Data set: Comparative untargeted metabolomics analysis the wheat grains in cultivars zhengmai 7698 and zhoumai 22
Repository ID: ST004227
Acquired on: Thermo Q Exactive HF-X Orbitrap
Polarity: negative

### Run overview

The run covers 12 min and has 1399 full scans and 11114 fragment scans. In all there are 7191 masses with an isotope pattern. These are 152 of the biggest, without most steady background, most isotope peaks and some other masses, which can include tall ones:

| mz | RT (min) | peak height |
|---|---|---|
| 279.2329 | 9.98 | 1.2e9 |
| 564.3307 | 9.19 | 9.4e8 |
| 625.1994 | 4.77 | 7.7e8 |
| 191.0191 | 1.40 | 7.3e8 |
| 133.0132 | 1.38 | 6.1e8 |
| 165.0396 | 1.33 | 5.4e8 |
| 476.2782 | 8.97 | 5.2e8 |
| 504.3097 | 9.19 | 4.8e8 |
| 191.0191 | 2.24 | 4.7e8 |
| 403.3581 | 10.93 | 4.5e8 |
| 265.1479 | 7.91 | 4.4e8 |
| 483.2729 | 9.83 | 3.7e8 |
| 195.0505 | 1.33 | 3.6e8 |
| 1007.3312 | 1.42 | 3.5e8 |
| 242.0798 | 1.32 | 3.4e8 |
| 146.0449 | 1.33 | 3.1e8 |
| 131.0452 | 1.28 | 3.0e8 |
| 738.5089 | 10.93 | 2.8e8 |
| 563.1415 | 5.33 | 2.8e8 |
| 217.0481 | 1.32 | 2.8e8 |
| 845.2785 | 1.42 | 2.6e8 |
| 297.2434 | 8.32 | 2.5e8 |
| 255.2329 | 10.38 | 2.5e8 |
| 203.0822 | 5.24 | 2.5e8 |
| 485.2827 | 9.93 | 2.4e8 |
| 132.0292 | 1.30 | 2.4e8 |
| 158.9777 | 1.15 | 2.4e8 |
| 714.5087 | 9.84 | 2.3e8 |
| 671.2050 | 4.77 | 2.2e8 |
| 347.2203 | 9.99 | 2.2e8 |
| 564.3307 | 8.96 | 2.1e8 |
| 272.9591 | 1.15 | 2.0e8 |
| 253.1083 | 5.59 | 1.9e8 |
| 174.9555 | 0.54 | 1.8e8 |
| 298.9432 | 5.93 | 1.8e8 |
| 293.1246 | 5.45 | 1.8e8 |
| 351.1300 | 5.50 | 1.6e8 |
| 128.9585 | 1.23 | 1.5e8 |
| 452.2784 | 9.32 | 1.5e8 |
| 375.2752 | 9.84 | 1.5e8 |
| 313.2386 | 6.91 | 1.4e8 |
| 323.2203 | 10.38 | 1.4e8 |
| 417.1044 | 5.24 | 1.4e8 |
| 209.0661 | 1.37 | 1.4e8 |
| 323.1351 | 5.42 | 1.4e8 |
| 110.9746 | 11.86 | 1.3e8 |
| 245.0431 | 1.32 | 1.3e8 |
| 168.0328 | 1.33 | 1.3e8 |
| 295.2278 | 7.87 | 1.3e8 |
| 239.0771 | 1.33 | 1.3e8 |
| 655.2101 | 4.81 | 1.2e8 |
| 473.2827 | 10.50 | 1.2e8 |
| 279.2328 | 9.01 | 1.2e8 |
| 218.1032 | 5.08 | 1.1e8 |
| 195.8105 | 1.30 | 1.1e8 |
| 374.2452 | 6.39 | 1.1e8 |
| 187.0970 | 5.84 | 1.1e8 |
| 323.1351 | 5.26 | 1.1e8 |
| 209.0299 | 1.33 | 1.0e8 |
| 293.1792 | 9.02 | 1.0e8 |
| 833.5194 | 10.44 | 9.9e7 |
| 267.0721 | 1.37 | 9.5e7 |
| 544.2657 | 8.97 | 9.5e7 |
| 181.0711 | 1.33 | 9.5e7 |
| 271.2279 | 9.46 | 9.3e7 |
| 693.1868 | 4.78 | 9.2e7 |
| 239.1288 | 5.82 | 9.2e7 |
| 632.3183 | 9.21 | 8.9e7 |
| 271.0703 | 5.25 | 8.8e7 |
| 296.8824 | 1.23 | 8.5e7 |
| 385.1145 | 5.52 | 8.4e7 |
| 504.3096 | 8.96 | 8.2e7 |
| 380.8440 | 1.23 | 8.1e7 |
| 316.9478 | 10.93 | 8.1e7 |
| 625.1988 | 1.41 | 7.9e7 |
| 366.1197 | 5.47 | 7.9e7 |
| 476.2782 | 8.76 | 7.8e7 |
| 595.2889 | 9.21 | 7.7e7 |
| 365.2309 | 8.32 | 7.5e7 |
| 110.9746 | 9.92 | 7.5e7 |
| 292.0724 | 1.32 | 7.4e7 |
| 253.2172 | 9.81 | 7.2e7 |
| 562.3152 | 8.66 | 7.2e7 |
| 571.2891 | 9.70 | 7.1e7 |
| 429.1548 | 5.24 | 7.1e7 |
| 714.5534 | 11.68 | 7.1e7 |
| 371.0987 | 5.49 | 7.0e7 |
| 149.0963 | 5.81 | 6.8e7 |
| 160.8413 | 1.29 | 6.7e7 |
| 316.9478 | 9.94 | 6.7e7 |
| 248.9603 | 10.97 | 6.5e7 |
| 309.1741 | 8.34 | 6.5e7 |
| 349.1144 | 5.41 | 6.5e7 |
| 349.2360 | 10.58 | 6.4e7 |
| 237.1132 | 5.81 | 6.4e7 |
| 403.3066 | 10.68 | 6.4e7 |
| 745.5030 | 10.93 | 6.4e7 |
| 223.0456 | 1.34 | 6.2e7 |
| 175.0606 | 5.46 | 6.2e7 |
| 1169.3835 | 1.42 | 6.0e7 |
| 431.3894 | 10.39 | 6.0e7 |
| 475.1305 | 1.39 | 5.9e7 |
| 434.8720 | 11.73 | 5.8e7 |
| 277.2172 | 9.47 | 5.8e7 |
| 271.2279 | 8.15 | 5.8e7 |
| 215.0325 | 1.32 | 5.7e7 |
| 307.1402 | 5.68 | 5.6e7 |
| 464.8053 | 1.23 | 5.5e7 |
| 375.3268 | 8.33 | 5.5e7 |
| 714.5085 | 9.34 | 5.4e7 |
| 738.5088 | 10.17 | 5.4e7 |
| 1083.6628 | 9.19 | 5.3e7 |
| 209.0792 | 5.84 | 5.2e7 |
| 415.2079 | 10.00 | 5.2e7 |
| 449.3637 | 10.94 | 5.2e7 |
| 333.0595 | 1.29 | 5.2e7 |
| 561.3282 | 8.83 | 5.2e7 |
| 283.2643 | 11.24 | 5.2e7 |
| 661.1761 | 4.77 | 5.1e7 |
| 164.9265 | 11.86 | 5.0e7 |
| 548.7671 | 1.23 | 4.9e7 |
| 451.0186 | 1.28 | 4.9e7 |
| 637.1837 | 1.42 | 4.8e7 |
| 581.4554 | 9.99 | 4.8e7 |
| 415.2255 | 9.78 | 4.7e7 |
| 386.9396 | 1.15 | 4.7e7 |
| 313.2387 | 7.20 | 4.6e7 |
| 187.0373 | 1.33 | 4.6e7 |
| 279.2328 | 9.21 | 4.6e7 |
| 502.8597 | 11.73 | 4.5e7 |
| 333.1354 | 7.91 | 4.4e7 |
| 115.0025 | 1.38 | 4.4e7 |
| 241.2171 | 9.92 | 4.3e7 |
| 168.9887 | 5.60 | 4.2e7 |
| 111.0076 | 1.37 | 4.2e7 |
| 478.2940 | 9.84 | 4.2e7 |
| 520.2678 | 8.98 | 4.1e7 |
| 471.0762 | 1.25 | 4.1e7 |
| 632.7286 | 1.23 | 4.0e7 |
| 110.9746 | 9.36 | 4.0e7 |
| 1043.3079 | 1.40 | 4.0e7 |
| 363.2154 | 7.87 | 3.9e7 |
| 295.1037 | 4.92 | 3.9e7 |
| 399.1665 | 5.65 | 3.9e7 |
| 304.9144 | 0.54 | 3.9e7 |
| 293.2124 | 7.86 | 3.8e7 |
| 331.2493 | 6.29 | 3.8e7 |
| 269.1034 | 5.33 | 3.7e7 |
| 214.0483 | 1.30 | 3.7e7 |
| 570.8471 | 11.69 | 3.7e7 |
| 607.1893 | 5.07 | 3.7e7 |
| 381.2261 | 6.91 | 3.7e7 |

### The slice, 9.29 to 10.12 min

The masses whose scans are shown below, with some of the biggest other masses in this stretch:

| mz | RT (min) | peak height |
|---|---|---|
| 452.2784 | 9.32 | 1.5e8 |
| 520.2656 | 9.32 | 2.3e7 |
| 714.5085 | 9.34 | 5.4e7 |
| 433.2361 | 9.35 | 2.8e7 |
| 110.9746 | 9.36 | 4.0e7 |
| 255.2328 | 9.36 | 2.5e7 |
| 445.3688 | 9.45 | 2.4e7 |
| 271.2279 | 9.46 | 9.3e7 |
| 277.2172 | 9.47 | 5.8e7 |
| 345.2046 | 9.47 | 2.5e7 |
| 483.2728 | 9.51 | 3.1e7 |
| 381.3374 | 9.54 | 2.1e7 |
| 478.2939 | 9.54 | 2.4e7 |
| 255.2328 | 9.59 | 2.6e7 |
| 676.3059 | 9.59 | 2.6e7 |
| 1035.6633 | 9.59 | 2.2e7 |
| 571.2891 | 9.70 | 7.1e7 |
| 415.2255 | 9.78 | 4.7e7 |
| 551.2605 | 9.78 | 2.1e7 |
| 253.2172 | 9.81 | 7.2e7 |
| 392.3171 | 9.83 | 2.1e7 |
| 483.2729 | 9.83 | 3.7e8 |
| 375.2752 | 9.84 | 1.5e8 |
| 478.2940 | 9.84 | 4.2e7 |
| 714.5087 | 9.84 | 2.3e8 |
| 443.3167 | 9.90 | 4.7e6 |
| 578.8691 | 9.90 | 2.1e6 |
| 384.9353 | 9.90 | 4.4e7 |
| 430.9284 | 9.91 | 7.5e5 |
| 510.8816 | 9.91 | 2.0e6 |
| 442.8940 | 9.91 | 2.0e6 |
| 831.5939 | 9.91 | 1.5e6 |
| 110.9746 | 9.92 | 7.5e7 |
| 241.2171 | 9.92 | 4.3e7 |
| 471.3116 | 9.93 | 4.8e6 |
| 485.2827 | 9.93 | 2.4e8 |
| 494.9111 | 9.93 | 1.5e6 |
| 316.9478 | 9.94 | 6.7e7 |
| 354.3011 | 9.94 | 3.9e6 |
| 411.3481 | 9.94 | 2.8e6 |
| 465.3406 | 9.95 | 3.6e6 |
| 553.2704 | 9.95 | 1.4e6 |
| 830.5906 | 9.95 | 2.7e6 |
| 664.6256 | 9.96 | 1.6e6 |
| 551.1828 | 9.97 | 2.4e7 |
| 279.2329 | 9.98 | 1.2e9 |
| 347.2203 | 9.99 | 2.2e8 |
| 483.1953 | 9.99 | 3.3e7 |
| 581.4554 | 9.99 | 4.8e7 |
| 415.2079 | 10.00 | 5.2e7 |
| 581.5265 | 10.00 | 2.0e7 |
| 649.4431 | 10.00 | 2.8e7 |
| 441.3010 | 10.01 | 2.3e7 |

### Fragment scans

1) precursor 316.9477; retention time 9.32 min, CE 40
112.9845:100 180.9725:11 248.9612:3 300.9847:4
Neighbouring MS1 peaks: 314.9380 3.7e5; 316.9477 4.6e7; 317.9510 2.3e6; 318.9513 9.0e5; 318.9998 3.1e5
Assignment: Probably not a sample metabolite as such: salt cluster ion, C5HO6F6Na2-.

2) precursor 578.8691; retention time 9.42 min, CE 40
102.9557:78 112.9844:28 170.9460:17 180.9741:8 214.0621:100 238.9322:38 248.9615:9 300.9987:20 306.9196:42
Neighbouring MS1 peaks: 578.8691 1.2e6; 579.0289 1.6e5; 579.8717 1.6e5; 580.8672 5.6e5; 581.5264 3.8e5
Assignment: Reads as inorganic or metal-containing ion.

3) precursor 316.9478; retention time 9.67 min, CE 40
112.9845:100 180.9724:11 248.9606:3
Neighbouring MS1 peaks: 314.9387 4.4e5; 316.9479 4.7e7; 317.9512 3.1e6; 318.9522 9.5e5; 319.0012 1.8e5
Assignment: Probably not a sample metabolite as such: salt cluster ion, C5HO6F6Na2-.

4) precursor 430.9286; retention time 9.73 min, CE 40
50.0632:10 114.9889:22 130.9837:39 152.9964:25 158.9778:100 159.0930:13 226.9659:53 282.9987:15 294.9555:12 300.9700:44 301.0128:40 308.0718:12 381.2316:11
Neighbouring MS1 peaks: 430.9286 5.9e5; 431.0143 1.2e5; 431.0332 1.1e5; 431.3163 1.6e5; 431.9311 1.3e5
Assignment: Reads as inorganic or metal-containing ion.

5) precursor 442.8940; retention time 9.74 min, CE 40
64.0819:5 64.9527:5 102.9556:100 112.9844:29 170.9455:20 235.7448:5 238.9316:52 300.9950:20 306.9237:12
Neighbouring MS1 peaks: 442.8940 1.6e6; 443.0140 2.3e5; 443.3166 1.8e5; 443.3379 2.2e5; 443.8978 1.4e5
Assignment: Reads as inorganic or metal-containing ion.

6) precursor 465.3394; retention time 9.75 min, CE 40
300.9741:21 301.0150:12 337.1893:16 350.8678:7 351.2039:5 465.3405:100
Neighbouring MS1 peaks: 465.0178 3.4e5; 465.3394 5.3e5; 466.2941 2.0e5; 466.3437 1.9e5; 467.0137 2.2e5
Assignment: Best ion formula, uncertain: C28H47O5-. The selected precursor is its M+2 isotope peak.

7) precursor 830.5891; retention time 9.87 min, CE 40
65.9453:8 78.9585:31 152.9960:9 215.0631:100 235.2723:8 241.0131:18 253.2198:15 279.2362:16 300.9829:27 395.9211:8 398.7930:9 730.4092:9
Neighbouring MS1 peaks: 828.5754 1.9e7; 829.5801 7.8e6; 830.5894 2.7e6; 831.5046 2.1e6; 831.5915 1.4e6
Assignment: Best ion formula, uncertain: C45H85NO10P-. A better scan would help confirm this.

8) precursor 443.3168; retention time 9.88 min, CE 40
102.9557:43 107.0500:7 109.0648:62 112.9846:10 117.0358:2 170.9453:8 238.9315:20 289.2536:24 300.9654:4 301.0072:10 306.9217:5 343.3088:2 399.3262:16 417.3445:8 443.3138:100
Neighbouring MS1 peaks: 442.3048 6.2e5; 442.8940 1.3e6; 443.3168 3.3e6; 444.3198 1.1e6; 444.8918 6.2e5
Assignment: Best ion formula, uncertain: C28H43O4-.

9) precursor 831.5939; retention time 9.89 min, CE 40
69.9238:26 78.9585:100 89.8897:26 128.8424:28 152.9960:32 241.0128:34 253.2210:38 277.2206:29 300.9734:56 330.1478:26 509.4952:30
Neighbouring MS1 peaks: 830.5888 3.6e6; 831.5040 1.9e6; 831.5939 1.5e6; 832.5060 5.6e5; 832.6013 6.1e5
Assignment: Best ion formula, uncertain: C45H85NO10P-. The selected precursor is its M+1 isotope peak. The spectrum may be mixed.

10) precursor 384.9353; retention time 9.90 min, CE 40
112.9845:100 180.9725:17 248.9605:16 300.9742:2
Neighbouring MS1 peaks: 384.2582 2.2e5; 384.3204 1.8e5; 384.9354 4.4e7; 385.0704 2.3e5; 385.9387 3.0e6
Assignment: Probably not a sample metabolite as such: salt cluster ion, C6O6F9Na2-.

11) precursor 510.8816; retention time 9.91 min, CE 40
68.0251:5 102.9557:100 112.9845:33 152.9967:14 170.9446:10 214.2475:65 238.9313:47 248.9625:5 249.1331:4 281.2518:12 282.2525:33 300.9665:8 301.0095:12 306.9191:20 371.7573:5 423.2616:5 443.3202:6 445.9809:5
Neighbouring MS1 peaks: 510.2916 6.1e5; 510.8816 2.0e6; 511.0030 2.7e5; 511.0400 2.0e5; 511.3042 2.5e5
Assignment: Reads as inorganic or metal-containing ion.

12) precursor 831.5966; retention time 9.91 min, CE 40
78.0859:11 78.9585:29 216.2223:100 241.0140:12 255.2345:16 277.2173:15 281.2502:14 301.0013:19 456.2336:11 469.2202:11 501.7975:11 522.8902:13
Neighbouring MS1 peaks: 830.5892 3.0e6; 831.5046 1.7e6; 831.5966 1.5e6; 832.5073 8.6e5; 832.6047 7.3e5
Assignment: Best ion formula, uncertain: C45H85NO10P-. The selected precursor is its M+1 isotope peak. The spectrum may be mixed.

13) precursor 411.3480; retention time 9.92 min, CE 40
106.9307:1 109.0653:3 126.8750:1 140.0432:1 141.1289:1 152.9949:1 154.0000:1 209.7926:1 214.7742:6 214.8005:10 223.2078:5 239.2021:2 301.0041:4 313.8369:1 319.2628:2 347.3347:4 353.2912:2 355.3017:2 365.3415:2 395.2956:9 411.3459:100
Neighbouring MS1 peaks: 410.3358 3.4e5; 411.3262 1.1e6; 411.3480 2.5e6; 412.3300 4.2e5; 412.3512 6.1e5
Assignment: Composition C25H47O4-; not identified further.

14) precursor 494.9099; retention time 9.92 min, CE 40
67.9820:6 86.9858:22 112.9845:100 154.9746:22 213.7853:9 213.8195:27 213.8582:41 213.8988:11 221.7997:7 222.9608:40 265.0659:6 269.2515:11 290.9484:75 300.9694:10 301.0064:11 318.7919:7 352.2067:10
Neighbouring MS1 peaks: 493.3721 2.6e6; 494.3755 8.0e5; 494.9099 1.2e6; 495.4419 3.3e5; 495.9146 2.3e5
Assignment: Reads as inorganic or metal-containing ion.

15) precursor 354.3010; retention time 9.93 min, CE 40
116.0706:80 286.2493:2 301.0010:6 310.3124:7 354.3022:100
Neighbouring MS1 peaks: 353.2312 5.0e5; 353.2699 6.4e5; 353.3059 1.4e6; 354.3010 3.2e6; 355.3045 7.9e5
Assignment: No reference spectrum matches. Ranked ion formulas (unconfirmed): C21H40NO3-, score 0.82. Top candidate: [M-H]- of C21H41NO3.

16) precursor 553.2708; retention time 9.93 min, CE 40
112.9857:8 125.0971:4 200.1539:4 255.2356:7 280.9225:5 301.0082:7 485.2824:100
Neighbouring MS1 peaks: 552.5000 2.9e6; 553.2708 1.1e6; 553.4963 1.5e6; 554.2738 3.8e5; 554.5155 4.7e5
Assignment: Best ion formula, uncertain: C30H43NaO6P-. Another ion of the same compound would help confirm this. The spectrum may be mixed.

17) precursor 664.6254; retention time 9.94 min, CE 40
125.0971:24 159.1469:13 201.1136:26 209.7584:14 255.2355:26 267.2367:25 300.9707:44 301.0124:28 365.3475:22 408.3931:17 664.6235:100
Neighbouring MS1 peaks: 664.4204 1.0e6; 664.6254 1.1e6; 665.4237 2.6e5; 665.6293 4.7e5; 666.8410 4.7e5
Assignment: Best ion formula, uncertain: C42H82NO4-.

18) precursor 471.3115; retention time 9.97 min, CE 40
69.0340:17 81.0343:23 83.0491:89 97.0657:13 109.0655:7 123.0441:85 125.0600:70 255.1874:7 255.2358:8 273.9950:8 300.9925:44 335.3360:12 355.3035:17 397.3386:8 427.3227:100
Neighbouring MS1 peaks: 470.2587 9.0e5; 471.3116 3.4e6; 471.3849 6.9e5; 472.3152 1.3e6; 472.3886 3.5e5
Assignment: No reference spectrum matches. No confident formula.

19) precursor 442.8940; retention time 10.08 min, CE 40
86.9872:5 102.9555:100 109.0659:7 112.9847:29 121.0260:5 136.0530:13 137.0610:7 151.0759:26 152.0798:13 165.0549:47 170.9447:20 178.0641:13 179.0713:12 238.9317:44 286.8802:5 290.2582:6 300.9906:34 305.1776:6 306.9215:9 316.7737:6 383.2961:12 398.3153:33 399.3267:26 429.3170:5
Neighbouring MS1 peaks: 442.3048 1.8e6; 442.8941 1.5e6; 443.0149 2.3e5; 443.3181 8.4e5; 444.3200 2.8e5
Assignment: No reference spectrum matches. No confident formula. The spectrum may be mixed.

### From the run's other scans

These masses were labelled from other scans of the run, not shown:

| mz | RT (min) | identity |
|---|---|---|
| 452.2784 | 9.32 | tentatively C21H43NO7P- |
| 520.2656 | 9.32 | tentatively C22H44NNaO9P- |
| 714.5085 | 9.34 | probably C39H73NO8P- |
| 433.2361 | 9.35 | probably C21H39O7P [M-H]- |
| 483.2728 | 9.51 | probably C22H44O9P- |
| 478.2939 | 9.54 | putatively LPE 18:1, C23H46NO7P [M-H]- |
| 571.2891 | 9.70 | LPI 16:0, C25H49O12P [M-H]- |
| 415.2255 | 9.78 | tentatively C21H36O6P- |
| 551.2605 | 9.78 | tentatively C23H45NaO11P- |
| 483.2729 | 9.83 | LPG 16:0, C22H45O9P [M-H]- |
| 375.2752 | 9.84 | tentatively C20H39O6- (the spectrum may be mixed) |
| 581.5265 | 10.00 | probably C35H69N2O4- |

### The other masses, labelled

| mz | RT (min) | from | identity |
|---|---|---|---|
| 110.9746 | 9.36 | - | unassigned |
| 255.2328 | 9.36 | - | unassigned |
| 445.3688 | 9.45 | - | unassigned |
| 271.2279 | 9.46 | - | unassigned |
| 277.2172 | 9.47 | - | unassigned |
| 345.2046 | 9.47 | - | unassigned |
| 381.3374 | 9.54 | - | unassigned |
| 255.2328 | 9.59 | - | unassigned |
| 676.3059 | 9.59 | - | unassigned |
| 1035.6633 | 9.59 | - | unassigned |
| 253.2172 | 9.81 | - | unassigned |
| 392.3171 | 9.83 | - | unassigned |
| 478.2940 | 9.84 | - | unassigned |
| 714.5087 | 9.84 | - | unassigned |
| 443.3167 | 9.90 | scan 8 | tentatively C28H43O4- |
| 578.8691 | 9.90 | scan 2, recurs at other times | probably an inorganic or metal-containing ion (perhaps background, or a peak's tail) |
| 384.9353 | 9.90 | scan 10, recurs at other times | probably a salt cluster ion (perhaps background, or a peak's tail) |
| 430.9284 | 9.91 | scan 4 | probably an inorganic or metal-containing ion |
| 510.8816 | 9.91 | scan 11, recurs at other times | probably an inorganic or metal-containing ion (perhaps background, or a peak's tail) |
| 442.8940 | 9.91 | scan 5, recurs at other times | probably an inorganic or metal-containing ion (perhaps background, or a peak's tail) |
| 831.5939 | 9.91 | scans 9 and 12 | perhaps an isotope peak of C45H85NO10P- |
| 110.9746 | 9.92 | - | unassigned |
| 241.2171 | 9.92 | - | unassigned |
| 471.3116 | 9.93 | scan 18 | unassigned |
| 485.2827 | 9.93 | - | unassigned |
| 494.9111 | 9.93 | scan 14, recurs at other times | probably an inorganic or metal-containing ion (perhaps background, or a peak's tail) |
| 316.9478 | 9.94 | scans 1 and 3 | probably a salt cluster ion |
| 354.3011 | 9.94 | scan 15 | unassigned |
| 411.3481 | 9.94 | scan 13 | probably C25H47O4- |
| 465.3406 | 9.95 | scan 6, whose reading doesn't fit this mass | unassigned |
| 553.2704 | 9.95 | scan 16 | tentatively C30H43NaO6P- (the spectrum may be mixed) |
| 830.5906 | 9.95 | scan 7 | tentatively C45H85NO10P- |
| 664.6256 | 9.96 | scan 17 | tentatively C42H82NO4- |
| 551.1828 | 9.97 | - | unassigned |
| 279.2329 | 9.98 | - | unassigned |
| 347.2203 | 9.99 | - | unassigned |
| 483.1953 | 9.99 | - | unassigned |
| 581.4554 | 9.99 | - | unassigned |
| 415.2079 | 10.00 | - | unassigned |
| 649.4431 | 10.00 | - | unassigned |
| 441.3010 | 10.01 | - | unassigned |